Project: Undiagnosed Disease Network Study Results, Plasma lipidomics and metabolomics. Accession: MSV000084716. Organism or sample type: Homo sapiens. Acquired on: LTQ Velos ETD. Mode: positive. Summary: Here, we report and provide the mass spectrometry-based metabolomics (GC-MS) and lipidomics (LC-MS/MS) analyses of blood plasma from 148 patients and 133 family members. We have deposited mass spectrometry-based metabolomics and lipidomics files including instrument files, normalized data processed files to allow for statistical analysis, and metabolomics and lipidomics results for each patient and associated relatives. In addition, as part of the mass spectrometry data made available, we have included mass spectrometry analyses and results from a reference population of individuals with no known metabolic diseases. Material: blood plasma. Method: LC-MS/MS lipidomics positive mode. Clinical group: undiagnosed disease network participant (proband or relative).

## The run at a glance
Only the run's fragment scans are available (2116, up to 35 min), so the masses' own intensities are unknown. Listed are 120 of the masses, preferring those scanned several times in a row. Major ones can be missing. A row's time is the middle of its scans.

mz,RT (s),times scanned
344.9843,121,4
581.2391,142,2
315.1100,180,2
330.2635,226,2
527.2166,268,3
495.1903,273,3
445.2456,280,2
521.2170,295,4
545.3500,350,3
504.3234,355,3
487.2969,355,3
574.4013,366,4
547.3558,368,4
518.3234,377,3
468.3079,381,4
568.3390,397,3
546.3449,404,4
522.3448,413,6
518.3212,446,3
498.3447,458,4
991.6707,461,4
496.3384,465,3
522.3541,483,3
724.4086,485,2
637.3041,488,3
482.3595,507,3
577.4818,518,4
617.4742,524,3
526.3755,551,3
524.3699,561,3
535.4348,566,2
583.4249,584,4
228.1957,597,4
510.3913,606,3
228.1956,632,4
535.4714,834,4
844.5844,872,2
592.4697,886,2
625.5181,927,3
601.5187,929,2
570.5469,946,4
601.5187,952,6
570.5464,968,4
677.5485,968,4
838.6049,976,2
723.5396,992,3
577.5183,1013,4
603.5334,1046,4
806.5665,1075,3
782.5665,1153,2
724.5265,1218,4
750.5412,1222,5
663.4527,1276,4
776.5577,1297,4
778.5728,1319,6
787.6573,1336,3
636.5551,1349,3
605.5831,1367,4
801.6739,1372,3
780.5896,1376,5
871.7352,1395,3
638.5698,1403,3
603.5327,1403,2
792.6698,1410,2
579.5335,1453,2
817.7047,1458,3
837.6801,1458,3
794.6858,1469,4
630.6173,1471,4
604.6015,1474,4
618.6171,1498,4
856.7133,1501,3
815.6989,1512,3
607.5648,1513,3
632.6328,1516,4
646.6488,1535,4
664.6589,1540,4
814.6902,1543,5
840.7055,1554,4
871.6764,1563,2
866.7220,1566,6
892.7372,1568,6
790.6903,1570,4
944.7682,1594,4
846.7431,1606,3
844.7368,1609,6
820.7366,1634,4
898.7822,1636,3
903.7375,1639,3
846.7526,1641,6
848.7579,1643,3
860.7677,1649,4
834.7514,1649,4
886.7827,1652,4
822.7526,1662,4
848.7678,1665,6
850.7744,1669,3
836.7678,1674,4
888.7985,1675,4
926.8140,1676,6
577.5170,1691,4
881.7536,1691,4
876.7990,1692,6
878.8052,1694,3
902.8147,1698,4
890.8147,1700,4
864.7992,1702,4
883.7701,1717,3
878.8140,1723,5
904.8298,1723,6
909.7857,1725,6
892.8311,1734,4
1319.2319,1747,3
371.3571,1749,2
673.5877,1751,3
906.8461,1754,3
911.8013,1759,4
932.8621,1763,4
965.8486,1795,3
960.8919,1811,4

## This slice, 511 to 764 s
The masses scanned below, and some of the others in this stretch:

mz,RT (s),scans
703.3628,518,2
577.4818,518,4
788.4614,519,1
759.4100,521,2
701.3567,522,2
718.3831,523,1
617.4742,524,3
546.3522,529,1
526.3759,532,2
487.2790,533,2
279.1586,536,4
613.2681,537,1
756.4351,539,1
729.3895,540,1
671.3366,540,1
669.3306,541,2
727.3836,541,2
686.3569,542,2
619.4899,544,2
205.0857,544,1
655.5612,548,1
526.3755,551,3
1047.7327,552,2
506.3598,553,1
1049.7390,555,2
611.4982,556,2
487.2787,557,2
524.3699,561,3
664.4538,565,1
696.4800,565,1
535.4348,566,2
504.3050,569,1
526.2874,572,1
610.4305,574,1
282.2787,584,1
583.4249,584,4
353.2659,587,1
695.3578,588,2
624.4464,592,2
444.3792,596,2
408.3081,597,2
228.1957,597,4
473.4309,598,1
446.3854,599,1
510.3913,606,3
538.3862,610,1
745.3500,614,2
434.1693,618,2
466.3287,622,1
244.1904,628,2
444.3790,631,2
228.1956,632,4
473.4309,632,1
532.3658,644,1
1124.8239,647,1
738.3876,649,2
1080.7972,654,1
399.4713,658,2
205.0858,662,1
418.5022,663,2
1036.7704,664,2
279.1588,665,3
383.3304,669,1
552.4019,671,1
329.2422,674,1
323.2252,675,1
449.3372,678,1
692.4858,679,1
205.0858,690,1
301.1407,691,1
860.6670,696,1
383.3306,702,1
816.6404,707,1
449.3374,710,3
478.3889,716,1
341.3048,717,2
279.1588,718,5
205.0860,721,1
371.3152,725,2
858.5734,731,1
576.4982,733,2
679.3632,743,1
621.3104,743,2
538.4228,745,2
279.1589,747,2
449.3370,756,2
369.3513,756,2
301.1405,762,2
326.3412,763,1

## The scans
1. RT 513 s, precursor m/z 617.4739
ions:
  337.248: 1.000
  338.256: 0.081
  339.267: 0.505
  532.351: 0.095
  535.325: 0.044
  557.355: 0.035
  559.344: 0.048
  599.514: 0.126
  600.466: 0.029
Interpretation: Ion formula probably C36H66NaO6+. This ion alone may not settle the call.

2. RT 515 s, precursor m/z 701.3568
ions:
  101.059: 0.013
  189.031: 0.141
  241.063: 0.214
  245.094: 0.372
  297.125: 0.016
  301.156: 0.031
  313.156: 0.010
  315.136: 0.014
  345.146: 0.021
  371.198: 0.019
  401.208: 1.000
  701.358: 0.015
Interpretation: Ion formula probably C35H59O10P2+.
Assigned peaks:
189.031 C7H10O4P+
241.063 C11H14O4P+
245.094 C11H18O4P+
401.208 C20H34O6P+
701.358 C35H59O10P2+ (precursor)

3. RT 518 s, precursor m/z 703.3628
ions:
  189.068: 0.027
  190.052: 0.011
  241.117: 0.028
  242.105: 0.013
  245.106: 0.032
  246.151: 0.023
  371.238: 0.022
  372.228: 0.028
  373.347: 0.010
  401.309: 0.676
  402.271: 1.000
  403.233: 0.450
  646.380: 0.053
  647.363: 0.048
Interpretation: Ion formula probably C35H59O10P2+. The selected precursor is its M+2 isotope peak.

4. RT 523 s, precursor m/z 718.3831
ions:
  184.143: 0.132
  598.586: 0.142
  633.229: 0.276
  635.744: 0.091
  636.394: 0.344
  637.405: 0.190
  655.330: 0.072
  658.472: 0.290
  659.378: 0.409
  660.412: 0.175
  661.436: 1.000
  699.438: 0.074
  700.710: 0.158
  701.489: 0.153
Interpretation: Ion formula probably C35H62NO10P2+. This ion alone may not settle the call. Much of the strong signal is not assigned to this ion.

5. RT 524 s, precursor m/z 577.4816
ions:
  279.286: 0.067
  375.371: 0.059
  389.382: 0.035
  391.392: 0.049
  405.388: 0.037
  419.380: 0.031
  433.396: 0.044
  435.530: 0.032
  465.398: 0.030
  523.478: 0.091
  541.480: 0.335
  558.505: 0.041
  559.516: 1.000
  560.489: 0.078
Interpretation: Composition C36H65O5+; not identified further. This scan alone may not settle the call. Much of the strong signal is not assigned to this ion.

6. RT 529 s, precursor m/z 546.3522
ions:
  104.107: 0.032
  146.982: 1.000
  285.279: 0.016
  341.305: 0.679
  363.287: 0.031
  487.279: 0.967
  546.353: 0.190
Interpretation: Likely the lipid LPC 18:0 (C26H54NO7P, [M+Na]+).
Assigned peaks:
146.982 C2H5NaO4P+
341.305 C21H41O3+
487.279 C23H45NaO7P+ (C3H9N lost)
546.353 C26H54NNaO7P+ (precursor)

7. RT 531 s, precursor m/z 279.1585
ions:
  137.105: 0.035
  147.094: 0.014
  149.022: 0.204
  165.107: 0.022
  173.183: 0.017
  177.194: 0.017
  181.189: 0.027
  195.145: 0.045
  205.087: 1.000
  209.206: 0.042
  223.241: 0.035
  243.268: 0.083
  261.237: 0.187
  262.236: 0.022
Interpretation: Likely formula C16H22O4 ([M+H]+, ion C16H23O4+).

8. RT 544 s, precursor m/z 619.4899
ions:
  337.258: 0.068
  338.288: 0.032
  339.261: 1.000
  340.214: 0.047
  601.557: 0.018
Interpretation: Ion formula probably C36H68NaO6+. This scan alone may not settle the call. Much of the strong signal is not assigned to this ion.

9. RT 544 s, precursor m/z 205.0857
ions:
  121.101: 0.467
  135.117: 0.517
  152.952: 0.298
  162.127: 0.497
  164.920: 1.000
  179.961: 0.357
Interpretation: Composition C12H13O3+; not identified further. This scan alone may not settle the call.

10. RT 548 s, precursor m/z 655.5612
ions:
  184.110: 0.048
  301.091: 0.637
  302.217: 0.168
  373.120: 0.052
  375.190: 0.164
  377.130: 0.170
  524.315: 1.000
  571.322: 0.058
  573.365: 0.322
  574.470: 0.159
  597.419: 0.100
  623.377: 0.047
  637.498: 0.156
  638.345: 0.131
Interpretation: Ion formula probably C38H75N2O6+. This scan alone may not settle the call.

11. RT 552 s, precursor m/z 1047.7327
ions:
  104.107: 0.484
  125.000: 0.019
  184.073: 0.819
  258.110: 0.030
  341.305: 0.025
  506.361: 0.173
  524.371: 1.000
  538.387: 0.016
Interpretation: Composition C52H109N2O14P2+; not identified further. Likely class: Glycerophospholipids.
Assigned peaks:
104.107 C5H14NO+
184.073 C5H15NO4P+

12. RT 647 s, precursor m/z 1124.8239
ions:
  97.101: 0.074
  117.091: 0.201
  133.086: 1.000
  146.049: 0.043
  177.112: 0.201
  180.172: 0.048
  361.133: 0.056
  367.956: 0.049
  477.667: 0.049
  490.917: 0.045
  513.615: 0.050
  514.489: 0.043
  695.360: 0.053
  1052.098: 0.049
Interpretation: Ion formula probably C56H118NO20+.
Assigned peaks:
97.101 C7H13+
117.091 C6H13O2+
133.086 C6H13O3+
177.112 C8H17O4+
361.133 C12H25O12+
Ranked candidates for C56H114O20 [M+NH4]+:
CCCCCCCCCCCCCCCCCCOCCOCCOCCOCCOCCOCCOCCOCCOCCOCCOCCOCCOCCOCCOCCOCCOCCOCCOCCO: 0.45
not listed: 0.55

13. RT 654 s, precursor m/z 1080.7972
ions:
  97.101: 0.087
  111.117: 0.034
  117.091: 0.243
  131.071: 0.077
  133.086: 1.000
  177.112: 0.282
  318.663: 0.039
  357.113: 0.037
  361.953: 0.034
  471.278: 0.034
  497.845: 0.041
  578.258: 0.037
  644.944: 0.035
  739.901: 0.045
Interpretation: Likely formula C54H110O19 ([M+NH4]+, ion C54H114NO19+). Likely class: Organooxygen compounds.
Assigned peaks:
97.101 C7H13+
117.091 C6H13O2+
131.071 C6H11O3+
133.086 C6H13O3+
177.112 C8H17O4+
Ranked candidates for C54H110O19 [M+NH4]+:
CCCCCCCCCCCCCCCCCCOCCOCCOCCOCCOCCOCCOCCOCCOCCOCCOCCOCCOCCOCCOCCOCCOCCOCCO: 0.50
not listed: 0.50

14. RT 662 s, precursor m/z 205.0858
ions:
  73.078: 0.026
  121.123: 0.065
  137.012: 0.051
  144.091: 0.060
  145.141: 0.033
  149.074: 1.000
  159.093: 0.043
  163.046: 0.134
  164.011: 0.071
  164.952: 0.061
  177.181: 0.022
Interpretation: Ion formula probably C12H13O3+. This scan alone may not settle the call. Much of the strong signal is not assigned to this ion.

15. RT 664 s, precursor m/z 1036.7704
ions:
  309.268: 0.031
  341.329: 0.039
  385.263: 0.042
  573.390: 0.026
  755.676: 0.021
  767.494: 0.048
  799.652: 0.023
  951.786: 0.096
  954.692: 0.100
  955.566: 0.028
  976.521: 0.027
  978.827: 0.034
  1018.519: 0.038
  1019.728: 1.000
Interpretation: Ion formula probably C63H107NO8P+.

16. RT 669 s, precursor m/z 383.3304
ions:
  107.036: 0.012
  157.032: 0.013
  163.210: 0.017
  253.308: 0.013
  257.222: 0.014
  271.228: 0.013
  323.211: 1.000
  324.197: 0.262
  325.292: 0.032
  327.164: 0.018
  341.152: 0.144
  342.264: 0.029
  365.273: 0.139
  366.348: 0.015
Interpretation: Ion formula probably C27H43O+. This scan alone may not settle the call. Much of the strong signal is not assigned to this ion.

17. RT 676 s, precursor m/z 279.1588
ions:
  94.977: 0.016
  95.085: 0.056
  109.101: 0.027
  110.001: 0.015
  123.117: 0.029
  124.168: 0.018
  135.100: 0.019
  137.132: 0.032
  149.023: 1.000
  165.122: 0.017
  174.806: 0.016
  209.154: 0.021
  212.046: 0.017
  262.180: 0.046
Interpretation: [M+H]+ of C16H22O4; a weak lead is Dibutyl phthalate, CCCCOC(=O)c1ccccc1C(=O)OCCCC or something close to it. Likely class: Benzene and substituted derivatives.
Assigned peaks:
95.085 C7H11+
149.023 C8H5O3+

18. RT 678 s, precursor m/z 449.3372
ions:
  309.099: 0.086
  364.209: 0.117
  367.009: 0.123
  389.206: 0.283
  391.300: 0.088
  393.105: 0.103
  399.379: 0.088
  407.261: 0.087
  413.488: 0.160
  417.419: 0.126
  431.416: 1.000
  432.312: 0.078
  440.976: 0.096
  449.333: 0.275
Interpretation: Ion formula probably C26H45N2O4+. This scan alone may not settle the call. Much of the strong signal is not assigned to this ion.

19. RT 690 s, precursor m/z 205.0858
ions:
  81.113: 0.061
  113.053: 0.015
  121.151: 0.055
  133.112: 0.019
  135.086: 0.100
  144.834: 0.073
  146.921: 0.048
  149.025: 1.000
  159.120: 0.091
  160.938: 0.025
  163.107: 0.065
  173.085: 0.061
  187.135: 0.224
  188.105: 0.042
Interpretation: Ion formula probably C12H13O3+. This scan alone may not settle the call.

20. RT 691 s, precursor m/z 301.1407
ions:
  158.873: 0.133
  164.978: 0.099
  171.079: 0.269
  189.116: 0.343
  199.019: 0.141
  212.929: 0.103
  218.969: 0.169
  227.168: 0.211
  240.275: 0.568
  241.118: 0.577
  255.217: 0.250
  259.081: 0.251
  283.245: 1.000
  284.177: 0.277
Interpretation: Ion formula probably C16H22NaO4+. This scan alone may not settle the call. Much of the strong signal is not assigned to this ion.

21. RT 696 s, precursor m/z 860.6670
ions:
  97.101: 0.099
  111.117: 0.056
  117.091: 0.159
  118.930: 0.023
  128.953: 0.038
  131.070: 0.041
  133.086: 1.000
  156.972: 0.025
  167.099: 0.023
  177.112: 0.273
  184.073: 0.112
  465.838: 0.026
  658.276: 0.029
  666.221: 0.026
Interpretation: [M+NH4]+ of C44H90O14; a weak lead is CCCCCCCCCCCCCCCCCCOCCOCCOCCOCCOCCOCCOCCOCCOCCOCCOCCOCCOCCO or something close to it. Likely class: Organooxygen compounds.
Assigned peaks:
97.101 C7H13+
111.117 C8H15+
117.091 C6H13O2+
131.070 C6H11O3+
133.086 C6H13O3+
177.112 C8H17O4+

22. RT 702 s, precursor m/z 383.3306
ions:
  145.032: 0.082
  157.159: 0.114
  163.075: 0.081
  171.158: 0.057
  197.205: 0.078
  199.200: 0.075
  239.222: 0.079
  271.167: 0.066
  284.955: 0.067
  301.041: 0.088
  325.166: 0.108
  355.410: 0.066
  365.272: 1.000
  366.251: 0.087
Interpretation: Ion formula probably C27H43O+. This scan alone may not settle the call.

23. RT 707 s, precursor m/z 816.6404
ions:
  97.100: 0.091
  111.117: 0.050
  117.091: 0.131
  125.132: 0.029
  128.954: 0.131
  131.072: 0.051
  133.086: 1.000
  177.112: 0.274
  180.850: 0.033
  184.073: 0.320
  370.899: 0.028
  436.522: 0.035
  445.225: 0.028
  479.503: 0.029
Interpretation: Small ions: 133.086 C6H13O3+, 117.091 C6H13O2+. Often a marker: 133.086 (polyethylene glycol unit); isomers are possible. No confident formula. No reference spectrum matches.

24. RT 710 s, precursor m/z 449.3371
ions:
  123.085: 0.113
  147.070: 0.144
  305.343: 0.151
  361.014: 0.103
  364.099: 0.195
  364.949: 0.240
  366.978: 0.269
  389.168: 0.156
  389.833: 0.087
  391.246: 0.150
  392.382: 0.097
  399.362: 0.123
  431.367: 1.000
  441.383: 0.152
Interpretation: Ion formula probably C26H45N2O4+. This scan alone may not settle the call. Much of the strong signal is not assigned to this ion.

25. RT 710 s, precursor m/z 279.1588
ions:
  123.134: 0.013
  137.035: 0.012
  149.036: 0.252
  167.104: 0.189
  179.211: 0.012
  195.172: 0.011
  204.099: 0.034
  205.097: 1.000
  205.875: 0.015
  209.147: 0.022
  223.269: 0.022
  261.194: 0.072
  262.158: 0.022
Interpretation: Composition C16H23O4+; not identified further. This scan alone may not settle the call. Much of the strong signal is not assigned to this ion.

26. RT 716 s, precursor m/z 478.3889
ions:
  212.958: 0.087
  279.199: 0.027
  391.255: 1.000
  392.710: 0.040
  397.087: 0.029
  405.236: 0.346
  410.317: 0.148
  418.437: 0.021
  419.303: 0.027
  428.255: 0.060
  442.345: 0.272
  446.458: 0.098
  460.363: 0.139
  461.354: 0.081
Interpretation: Ion formula probably C29H52NO4+. This scan alone may not settle the call. Much of the strong signal is not assigned to this ion.

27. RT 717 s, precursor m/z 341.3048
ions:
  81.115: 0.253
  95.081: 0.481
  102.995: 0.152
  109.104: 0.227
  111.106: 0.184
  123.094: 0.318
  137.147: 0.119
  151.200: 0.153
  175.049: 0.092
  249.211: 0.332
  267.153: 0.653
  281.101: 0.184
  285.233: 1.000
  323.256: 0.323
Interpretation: Composition C21H41O3+; not identified further. This scan alone may not settle the call. Much of the strong signal is not assigned to this ion.

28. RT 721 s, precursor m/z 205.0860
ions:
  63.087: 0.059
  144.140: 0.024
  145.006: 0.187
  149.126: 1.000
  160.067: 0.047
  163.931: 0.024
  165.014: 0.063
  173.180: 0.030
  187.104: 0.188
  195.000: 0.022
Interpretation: Ion formula probably C12H13O3+. This scan alone may not settle the call. Much of the strong signal is not assigned to this ion.

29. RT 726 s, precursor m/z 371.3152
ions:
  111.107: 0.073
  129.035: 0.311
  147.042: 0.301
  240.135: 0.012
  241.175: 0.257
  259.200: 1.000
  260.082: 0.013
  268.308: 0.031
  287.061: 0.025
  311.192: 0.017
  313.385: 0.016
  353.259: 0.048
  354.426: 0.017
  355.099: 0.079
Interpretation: Composition C22H43O4+; not identified further. This scan alone may not settle the call. Much of the strong signal is not assigned to this ion.

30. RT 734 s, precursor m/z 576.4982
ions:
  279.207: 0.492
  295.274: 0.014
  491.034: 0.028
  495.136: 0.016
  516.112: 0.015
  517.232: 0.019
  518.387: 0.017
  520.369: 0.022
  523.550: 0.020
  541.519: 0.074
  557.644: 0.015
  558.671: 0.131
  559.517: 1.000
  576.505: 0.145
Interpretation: Composition C36H66NO4+; not identified further. This scan alone may not settle the call. Much of the strong signal is not assigned to this ion.

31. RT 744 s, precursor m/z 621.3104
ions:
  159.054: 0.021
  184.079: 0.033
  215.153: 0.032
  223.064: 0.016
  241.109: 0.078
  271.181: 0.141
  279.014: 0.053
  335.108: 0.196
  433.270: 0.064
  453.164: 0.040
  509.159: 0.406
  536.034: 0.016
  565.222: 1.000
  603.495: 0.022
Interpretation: Composition C33H51O7P2+; not identified further. This scan alone may not settle the call. Much of the strong signal is not assigned to this ion.

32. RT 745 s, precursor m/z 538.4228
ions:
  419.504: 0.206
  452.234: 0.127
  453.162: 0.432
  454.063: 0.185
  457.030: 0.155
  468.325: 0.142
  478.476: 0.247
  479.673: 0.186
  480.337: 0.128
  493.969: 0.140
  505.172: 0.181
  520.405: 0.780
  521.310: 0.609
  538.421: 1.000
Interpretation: Composition C28H61NO6P+; not identified further. This scan alone may not settle the call. Much of the strong signal is not assigned to this ion.

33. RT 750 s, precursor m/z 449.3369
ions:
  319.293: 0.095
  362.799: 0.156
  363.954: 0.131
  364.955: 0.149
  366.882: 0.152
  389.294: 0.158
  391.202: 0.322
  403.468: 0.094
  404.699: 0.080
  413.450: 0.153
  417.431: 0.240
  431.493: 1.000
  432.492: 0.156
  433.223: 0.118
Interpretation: Ion formula probably C26H45N2O4+. This scan alone may not settle the call. Much of the strong signal is not assigned to this ion.

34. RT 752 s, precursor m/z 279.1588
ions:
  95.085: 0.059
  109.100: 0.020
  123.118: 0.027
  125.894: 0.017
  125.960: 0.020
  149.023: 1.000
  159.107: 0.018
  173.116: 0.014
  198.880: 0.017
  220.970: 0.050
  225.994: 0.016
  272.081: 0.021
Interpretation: [M+H]+ of C16H22O4; a weak lead is Dibutyl phthalate, CCCCOC(=O)c1ccccc1C(=O)OCCCC or something close to it. Likely class: Benzene and substituted derivatives.
Assigned peaks:
95.085 C7H11+
149.023 C8H5O3+

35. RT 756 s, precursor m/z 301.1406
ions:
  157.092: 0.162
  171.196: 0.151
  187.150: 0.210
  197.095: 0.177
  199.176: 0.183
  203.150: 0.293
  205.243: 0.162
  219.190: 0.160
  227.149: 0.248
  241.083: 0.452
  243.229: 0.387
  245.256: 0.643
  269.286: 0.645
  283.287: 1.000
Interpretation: Ion formula probably C16H22NaO4+. This scan alone may not settle the call. Much of the strong signal is not assigned to this ion.

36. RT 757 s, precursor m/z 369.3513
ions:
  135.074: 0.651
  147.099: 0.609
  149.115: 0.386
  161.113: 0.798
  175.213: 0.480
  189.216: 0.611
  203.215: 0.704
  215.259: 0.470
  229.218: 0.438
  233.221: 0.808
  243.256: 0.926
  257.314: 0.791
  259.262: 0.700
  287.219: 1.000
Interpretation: Composition C27H45+; not identified further. This scan alone may not settle the call. Much of the strong signal is not assigned to this ion.

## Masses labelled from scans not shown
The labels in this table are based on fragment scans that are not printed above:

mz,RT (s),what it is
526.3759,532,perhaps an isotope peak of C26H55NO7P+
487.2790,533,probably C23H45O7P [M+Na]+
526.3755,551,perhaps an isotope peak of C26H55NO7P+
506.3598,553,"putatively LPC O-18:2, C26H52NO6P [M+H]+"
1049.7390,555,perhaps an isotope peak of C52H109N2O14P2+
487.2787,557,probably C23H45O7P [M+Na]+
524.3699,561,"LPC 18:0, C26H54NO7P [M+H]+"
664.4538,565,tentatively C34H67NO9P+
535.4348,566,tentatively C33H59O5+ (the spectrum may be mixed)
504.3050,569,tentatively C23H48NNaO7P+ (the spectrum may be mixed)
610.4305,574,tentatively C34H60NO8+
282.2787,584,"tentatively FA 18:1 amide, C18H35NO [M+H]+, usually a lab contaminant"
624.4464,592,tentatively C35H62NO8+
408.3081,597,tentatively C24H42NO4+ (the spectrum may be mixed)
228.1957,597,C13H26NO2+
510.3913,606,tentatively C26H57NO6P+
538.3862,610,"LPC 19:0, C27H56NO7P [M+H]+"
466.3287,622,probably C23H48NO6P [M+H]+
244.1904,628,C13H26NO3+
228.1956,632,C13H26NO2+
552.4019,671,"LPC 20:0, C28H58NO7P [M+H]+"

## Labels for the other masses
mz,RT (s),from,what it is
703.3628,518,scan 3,perhaps an isotope peak of C35H59O10P2+
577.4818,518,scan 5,probably C36H65O5+ (the spectrum may be mixed)
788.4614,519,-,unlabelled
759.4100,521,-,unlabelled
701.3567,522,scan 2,tentatively C35H59O10P2+
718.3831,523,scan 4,tentatively C35H62NO10P2+ (the spectrum may be mixed)
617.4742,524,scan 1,tentatively C36H66NaO6+
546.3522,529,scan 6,"likely LPC 18:0, C26H54NO7P [M+Na]+"
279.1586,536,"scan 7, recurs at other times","probably C16H22O4 [M+H]+ (perhaps background, or a peak's tail)"
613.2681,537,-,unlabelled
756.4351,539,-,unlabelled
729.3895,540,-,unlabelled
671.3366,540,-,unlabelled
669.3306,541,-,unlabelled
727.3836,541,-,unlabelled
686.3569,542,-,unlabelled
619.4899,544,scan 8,tentatively C36H68NaO6+ (the spectrum may be mixed)
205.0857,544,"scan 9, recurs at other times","probably C12H13O3+ (perhaps background, or a peak's tail)"
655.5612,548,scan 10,tentatively C38H75N2O6+
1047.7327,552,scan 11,C52H109N2O14P2+
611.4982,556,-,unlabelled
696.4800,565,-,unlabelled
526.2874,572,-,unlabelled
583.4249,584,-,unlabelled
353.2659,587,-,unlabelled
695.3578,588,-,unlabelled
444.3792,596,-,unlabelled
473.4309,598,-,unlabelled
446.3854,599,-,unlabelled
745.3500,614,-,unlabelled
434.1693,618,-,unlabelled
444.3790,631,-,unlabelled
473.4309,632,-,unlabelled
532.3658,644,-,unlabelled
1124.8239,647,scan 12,tentatively C56H118NO20+
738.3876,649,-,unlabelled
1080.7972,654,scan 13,probably C54H110O19 [M+NH4]+
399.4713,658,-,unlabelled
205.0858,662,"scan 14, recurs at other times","tentatively C12H13O3+ (the spectrum may be mixed) (perhaps background, or a peak's tail)"
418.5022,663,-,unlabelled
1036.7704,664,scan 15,tentatively C63H107NO8P+
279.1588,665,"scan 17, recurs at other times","tentatively Dibutyl phthalate or an isomer, C16H22O4 [M+H]+, usually a lab contaminant (perhaps background, or a peak's tail)"
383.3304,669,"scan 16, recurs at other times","tentatively C27H43O+ (the spectrum may be mixed) (perhaps background, or a peak's tail)"
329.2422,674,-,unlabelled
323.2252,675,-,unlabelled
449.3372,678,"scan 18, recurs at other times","tentatively C26H45N2O4+ (the spectrum may be mixed) (perhaps background, or a peak's tail)"
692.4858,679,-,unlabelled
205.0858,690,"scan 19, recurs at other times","tentatively C12H13O3+ (perhaps background, or a peak's tail)"
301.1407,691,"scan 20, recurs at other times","tentatively C16H22NaO4+ (the spectrum may be mixed) (perhaps background, or a peak's tail)"
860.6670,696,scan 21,"tentatively CCCCCCCCCCCCCCCCCCOCCOCCOCCOCCOCCOCCOCCOCCOCCOCCOCCOCCOCCO or an isomer, C44H90O14 [M+NH4]+, usually a lab contaminant"
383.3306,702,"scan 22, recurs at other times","tentatively C27H43O+ (perhaps background, or a peak's tail)"
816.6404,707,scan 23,unlabelled
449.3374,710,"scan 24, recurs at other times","tentatively C26H45N2O4+ (the spectrum may be mixed) (perhaps background, or a peak's tail)"
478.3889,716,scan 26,tentatively C29H52NO4+ (the spectrum may be mixed)
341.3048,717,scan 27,probably C21H41O3+ (the spectrum may be mixed)
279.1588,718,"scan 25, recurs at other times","probably C16H23O4+ (the spectrum may be mixed) (perhaps background, or a peak's tail)"
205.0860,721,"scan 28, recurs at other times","tentatively C12H13O3+ (the spectrum may be mixed) (perhaps background, or a peak's tail)"
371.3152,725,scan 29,probably C22H43O4+ (the spectrum may be mixed)
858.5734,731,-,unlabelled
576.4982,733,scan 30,probably C36H66NO4+ (the spectrum may be mixed)
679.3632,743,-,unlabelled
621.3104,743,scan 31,probably C33H51O7P2+ (the spectrum may be mixed)
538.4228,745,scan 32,probably C28H61NO6P+ (the spectrum may be mixed)
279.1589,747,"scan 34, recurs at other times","tentatively Dibutyl phthalate or an isomer, C16H22O4 [M+H]+, usually a lab contaminant (perhaps background, or a peak's tail)"
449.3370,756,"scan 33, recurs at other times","tentatively C26H45N2O4+ (the spectrum may be mixed) (perhaps background, or a peak's tail)"
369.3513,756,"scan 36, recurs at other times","probably C27H45+ (the spectrum may be mixed) (perhaps background, or a peak's tail)"
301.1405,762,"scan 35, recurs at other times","tentatively C16H22NaO4+ (the spectrum may be mixed) (perhaps background, or a peak's tail)"
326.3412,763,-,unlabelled